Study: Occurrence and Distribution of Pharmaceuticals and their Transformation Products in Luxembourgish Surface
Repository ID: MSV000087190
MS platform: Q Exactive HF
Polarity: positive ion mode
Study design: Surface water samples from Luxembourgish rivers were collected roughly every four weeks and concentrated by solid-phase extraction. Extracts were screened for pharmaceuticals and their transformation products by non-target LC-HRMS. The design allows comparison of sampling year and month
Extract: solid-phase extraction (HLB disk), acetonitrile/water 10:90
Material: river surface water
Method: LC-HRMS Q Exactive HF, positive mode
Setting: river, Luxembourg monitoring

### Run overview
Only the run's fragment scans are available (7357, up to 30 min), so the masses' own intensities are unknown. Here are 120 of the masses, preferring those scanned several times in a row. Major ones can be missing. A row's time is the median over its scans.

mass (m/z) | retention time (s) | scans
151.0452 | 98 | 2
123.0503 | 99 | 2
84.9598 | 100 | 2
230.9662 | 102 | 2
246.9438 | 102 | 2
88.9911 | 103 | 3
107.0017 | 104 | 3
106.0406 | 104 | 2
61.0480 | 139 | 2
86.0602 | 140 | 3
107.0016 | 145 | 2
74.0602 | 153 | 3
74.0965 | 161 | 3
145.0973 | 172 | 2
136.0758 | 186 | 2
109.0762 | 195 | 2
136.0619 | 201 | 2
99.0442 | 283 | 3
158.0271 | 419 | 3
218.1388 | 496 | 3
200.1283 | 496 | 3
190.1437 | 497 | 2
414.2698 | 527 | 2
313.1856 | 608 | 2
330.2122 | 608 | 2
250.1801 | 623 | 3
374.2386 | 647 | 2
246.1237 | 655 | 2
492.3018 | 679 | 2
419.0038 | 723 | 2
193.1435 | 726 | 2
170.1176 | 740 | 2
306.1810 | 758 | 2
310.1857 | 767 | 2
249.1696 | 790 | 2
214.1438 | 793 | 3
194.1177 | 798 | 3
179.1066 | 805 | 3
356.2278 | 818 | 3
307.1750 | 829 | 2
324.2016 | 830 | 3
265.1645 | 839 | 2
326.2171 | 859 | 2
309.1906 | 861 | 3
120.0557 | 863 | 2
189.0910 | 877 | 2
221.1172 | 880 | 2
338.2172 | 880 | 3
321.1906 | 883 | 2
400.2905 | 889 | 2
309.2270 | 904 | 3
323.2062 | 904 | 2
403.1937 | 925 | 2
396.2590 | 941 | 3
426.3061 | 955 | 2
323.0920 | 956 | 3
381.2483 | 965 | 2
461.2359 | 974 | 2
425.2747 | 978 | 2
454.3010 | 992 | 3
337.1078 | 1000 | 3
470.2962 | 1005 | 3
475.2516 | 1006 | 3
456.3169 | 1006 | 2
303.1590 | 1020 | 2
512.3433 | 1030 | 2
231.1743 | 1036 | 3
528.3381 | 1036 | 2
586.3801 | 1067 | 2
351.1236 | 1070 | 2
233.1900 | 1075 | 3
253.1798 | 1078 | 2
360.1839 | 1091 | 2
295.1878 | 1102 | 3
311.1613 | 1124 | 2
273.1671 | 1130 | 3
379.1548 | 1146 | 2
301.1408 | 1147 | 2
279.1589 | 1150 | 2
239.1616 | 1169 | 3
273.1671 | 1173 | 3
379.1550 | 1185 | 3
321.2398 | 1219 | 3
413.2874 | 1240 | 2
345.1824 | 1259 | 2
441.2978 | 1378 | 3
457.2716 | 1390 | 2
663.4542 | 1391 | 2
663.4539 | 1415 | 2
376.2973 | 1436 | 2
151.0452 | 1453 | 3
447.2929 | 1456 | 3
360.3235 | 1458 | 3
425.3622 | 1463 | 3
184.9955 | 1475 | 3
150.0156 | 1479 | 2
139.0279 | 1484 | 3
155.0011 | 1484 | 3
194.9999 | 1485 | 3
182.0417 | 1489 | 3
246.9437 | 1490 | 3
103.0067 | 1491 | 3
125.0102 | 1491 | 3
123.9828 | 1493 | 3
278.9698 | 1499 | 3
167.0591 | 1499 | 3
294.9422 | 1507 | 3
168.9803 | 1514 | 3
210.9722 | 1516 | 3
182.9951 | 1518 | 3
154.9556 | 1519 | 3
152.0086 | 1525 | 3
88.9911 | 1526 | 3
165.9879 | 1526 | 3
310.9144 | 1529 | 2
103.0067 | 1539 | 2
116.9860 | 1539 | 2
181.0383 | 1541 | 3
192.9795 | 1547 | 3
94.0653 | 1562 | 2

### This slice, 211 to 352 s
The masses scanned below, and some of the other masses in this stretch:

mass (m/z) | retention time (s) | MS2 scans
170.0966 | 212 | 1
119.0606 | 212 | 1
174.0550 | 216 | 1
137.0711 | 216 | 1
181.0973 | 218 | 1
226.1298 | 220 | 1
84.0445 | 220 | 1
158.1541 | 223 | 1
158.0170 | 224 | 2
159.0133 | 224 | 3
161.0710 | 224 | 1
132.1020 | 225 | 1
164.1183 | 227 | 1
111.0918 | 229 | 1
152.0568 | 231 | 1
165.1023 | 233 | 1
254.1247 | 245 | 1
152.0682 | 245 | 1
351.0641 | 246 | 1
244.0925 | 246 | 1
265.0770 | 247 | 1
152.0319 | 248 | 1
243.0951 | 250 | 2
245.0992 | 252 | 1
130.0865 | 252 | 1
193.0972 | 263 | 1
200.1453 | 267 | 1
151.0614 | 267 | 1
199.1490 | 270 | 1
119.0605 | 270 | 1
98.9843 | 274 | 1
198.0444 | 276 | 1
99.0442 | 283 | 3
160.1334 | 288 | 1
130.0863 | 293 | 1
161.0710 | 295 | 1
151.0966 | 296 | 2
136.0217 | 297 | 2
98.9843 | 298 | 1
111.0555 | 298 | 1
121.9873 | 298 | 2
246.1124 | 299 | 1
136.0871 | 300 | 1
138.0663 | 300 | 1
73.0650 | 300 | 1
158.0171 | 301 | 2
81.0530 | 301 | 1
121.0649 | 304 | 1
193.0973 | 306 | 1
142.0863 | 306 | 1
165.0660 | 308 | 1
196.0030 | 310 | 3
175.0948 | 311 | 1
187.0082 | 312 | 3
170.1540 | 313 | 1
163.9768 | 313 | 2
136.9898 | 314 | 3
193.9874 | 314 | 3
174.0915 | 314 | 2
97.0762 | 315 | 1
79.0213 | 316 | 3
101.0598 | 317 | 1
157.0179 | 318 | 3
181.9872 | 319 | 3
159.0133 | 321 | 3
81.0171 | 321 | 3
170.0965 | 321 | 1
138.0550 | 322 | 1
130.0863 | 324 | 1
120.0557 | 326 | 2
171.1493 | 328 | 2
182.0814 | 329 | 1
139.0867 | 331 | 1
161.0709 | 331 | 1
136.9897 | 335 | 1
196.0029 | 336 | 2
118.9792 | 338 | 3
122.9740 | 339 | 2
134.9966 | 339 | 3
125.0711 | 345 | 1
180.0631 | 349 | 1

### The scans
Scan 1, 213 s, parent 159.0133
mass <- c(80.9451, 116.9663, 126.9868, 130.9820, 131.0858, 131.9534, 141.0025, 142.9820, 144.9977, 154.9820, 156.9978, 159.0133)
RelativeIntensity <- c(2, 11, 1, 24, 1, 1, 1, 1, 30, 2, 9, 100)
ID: Likely inorganic or metal-containing ion. This scan alone may not settle the call.

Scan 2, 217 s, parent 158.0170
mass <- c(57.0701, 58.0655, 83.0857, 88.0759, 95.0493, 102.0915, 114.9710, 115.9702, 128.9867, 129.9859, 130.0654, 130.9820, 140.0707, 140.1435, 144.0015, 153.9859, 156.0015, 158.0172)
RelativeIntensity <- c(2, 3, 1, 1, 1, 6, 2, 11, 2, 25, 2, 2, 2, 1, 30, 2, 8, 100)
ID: Likely metal adduct ion.

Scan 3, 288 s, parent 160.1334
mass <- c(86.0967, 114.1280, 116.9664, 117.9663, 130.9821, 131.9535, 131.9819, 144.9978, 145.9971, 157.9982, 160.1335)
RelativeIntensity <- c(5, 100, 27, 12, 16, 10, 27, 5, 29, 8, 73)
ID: Ion formula C8H18NO2+; adduct and structure open.

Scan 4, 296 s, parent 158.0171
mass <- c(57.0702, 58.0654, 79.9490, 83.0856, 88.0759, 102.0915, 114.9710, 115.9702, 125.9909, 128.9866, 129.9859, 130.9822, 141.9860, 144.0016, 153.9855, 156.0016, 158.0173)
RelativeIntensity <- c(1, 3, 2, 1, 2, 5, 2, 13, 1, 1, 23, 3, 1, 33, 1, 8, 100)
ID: Likely metal adduct ion.

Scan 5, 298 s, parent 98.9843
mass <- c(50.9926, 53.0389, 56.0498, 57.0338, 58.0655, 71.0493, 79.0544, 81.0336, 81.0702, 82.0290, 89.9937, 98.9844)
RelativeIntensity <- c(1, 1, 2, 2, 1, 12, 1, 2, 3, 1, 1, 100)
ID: Unknown.

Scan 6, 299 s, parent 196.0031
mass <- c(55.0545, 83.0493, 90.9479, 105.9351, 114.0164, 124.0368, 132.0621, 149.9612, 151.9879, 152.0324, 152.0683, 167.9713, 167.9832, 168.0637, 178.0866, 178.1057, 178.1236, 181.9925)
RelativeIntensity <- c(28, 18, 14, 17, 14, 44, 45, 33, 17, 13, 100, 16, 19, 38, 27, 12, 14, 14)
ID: Likely iron adduct ion: FeC4H12O5+. This scan alone may not settle the call.

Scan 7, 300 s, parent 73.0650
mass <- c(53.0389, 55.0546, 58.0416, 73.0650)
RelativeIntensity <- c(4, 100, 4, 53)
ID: Likely formula C4H8O ([M+H]+, ion C4H9O+). Class: Organooxygen compounds.
Annotated peaks:
  55.0546 C4H7+ (H2O lost)
  73.0650 C4H9O+ precursor
Possible structures for C4H8O [M+H]+ (probability):
  Butanone, CCC(C)=O 47%
  2-methylpropanal, CC(C)C=O 11%
  none of these 42%

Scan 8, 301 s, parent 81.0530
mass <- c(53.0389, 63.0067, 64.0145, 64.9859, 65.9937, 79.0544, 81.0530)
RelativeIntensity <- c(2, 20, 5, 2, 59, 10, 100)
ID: Tentative composition C5H6N+. The selected precursor is its M+1 isotope peak.

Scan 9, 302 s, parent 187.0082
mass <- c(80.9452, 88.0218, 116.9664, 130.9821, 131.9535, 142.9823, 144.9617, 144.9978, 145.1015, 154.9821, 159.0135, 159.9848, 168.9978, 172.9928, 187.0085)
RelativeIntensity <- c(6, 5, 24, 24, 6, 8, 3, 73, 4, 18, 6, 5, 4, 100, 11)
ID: Mass differences fit CH4O to 154.9821, C2H2O to 144.9978.

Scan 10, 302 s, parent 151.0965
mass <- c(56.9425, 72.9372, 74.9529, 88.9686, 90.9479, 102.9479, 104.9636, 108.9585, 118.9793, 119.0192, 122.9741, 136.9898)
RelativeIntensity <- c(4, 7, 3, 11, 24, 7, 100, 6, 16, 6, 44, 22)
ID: Likely formula C6H14O4 ([M+H]+, ion C6H15O4+). Some main peaks are unassigned, so the spectrum may be mixed.

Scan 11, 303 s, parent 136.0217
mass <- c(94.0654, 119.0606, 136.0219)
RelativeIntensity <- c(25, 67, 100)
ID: Tentative composition C7H6NS+.

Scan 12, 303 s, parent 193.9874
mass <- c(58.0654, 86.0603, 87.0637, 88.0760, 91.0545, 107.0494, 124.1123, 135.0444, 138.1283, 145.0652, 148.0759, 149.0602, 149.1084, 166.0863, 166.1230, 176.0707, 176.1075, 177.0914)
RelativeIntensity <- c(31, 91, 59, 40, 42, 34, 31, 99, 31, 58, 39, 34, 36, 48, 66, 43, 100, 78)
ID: No confident match or formula.

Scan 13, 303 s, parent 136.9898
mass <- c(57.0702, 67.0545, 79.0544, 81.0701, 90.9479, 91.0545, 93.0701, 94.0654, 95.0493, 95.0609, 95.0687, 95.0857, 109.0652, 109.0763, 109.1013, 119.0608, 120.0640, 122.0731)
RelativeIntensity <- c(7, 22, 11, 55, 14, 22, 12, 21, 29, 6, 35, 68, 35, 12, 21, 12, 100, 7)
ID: Likely iron adduct ion: FeC2H9O3+. This scan alone may not settle the call.

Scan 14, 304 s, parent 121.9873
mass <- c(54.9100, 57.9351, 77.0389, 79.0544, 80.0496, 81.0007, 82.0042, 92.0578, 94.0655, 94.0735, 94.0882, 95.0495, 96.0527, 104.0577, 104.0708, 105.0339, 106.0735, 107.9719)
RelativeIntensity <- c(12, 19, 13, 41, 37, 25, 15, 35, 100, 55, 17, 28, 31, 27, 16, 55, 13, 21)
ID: Unknown.

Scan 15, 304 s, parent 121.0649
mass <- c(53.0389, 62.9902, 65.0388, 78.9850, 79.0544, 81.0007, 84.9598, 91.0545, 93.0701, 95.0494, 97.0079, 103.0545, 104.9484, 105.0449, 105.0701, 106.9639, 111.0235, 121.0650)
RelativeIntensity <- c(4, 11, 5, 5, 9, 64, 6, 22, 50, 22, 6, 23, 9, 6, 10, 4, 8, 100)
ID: Ion formula C8H9O+; adduct and structure open.
Annotated peaks:
  53.0389 C4H5+ (C4H4O lost)
  65.0388 C5H5+ (C3H4O lost)
  79.0544 C6H7+ (C2H2O lost)
  91.0545 C7H7+ (CH2O lost)
  93.0701 C7H9+ (CO lost)
  95.0494 C6H7O+ (C2H2 lost)
  103.0545 C8H7+ (H2O lost)
  121.0650 C8H9O+ precursor

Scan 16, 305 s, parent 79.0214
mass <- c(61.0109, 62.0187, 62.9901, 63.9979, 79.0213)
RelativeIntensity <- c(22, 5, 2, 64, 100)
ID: Best structure, with high confidence: Dimethyl sulfoxide, C[S+](C)[O-] (C2H6OS, [M+H]+).
Annotated peaks:
  61.0109 C2H5S+ (H2O lost)
  79.0213 C2H7OS+ precursor
Possible structures for C2H6OS [M+H]+ (probability):
  Dimethyl sulfoxide, C[S+](C)[O-] 90%
  none of these 10%

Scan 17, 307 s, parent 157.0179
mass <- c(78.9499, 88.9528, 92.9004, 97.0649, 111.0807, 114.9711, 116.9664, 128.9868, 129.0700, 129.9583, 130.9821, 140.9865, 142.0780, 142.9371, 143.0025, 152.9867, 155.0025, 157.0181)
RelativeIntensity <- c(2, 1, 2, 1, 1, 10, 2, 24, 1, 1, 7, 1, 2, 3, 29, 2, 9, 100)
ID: Mass differences fit C2H4 to 128.9868, C3H6 to 114.9711.

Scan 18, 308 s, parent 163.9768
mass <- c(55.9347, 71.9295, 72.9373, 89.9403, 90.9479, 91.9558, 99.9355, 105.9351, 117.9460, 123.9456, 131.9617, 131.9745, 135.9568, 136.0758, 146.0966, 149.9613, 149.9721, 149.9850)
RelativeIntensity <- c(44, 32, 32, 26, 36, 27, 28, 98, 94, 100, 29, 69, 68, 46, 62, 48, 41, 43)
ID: Likely inorganic or metal-containing ion.

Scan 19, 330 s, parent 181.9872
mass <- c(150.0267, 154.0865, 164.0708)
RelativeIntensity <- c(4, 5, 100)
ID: Likely iron adduct ion: FeC3H10O5+. This scan alone may not settle the call.

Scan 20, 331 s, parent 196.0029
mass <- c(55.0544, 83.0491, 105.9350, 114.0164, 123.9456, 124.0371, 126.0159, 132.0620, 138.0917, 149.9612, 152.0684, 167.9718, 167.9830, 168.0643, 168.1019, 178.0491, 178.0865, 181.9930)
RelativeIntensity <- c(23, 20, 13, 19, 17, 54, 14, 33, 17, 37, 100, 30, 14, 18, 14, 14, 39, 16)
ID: Likely iron adduct ion: FeC4H12O5+. This scan alone may not settle the call.

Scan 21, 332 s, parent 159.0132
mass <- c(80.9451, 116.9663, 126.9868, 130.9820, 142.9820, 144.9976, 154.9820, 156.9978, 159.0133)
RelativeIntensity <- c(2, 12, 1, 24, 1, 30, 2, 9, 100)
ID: Likely inorganic or metal-containing ion. This scan alone may not settle the call.

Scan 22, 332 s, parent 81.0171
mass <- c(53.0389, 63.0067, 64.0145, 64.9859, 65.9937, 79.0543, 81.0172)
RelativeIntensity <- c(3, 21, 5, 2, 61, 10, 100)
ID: Mass differences fit H2O to 63.0067.

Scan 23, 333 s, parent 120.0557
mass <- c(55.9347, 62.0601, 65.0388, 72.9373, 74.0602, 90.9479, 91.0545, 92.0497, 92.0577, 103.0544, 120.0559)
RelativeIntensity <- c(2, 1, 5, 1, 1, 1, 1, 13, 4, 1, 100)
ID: Tentatively Benzotriazole, c1ccc2n[nH]nc2c1 (C6H5N3, [M+H]+).

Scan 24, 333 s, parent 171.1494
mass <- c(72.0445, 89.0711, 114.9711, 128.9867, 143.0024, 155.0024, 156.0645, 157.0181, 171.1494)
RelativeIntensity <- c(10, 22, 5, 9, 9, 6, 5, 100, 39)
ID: Tentative composition C9H19N2O+. Some main peaks are unassigned, so the spectrum may be mixed.

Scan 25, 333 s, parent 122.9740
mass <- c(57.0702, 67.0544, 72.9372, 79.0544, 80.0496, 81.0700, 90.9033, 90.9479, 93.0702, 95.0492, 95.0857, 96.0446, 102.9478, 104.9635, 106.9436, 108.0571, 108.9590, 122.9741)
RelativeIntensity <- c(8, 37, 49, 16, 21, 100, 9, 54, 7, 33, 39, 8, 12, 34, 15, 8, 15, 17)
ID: Mass differences fit H2O to 104.9635, CH4O to 90.9479.

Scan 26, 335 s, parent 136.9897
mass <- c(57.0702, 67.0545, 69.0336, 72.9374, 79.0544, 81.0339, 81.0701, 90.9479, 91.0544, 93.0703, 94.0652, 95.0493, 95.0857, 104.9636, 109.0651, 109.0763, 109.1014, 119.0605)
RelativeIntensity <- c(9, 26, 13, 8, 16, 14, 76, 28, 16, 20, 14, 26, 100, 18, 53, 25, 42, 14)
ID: Likely iron adduct ion: FeC2H9O3+. This scan alone may not settle the call.

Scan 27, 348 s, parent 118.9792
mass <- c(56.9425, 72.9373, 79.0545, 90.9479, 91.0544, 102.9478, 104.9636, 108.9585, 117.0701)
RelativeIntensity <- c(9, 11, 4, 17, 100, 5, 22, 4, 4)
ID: Mass differences fit C2H4 to 90.9479, C2H6O to 72.9373.

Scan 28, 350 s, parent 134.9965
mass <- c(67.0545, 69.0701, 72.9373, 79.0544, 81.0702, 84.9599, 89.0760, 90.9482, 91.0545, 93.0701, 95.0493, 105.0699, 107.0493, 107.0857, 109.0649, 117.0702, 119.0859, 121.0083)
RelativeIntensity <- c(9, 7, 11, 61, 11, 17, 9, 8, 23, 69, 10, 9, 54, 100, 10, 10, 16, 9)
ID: No confident match or formula.

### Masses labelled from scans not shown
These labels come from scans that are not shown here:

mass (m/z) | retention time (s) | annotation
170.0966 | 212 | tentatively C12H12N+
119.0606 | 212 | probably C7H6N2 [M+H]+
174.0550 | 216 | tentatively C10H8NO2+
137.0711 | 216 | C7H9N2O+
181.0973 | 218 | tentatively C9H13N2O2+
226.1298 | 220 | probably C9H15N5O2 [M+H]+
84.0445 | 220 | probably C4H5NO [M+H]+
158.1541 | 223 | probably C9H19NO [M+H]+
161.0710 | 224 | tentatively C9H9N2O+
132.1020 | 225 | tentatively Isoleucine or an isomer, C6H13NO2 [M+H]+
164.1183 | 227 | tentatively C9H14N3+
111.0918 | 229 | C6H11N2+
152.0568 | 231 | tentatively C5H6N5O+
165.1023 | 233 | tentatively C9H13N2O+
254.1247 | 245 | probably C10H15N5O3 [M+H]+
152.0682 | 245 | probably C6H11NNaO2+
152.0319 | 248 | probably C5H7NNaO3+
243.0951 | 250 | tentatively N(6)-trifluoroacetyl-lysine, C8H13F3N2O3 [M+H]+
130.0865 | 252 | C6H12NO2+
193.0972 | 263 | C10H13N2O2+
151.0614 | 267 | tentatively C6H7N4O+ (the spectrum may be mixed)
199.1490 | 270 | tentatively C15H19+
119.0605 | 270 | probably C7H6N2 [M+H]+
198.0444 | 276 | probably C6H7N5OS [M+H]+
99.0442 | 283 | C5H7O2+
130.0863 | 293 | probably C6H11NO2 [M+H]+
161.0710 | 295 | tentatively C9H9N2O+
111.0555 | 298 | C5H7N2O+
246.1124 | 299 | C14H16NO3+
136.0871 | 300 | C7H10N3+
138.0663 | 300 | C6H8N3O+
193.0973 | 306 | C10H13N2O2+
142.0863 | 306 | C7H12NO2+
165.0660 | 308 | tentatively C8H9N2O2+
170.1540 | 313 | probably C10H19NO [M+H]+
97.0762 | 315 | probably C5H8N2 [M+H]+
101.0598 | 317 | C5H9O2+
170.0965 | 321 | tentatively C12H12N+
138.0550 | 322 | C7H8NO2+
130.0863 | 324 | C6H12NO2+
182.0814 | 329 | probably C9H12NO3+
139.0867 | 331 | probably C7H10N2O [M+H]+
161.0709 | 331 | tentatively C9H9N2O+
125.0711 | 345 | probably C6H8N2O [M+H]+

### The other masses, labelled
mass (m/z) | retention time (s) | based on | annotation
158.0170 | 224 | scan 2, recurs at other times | probably a metal adduct ion (perhaps background, or a peak's tail)
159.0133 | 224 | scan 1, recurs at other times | probably an inorganic or metal-containing ion (perhaps background, or a peak's tail)
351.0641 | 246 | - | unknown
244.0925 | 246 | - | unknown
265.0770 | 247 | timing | probably [M+Na]+ of the molecule that gives 243.0951 (tentatively N(6)-trifluoroacetyl-lysine)
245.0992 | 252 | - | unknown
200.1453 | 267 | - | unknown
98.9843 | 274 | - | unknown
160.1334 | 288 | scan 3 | probably C8H18NO2+
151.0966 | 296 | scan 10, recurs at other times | probably C6H14O4 [M+H]+ (the spectrum may be mixed) (perhaps background, or a peak's tail)
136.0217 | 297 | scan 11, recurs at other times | tentatively C7H6NS+ (perhaps background, or a peak's tail)
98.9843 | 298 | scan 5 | unknown
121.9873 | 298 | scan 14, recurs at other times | unknown (perhaps background, or a peak's tail)
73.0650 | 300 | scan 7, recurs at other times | probably C4H8O [M+H]+ (perhaps background, or a peak's tail)
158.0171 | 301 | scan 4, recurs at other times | probably a metal adduct ion (perhaps background, or a peak's tail)
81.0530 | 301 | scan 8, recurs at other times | perhaps an isotope peak of C5H6N+ (perhaps background, or a peak's tail)
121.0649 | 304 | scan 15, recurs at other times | C8H9O+ (perhaps background, or a peak's tail)
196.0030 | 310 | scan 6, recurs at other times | probably an iron adduct ion (perhaps background, or a peak's tail)
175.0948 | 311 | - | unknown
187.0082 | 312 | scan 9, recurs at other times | unknown (perhaps background, or a peak's tail)
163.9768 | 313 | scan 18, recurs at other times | probably an inorganic or metal-containing ion (perhaps background, or a peak's tail)
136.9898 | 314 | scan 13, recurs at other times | probably an iron adduct ion (perhaps background, or a peak's tail)
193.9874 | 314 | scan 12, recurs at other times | unknown (perhaps background, or a peak's tail)
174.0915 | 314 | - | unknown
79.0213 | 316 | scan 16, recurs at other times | Dimethyl sulfoxide, C2H6OS [M+H]+, usually a lab contaminant (perhaps background, or a peak's tail)
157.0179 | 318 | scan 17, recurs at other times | unknown (perhaps background, or a peak's tail)
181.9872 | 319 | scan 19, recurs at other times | probably an iron adduct ion (perhaps background, or a peak's tail)
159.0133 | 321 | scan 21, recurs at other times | probably an inorganic or metal-containing ion (perhaps background, or a peak's tail)
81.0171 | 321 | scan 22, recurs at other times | unknown (perhaps background, or a peak's tail)
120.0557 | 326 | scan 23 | tentatively Benzotriazole, C6H5N3 [M+H]+, usually a lab contaminant
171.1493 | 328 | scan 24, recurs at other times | tentatively C9H19N2O+ (the spectrum may be mixed) (perhaps background, or a peak's tail)
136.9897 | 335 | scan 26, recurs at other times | probably an iron adduct ion (perhaps background, or a peak's tail)
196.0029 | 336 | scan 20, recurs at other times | probably an iron adduct ion (perhaps background, or a peak's tail)
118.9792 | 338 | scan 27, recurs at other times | unknown (perhaps background, or a peak's tail)
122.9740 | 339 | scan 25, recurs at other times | unknown (perhaps background, or a peak's tail)
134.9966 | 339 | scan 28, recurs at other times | unknown (perhaps background, or a peak's tail)
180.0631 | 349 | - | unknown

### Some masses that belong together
- At 250 s, 2 masses probably come from one molecule, tentatively N(6)-trifluoroacetyl-lysine (C8H13F3N2O3): 243.0951 [M+H]+ and 265.0770 [M+Na]+.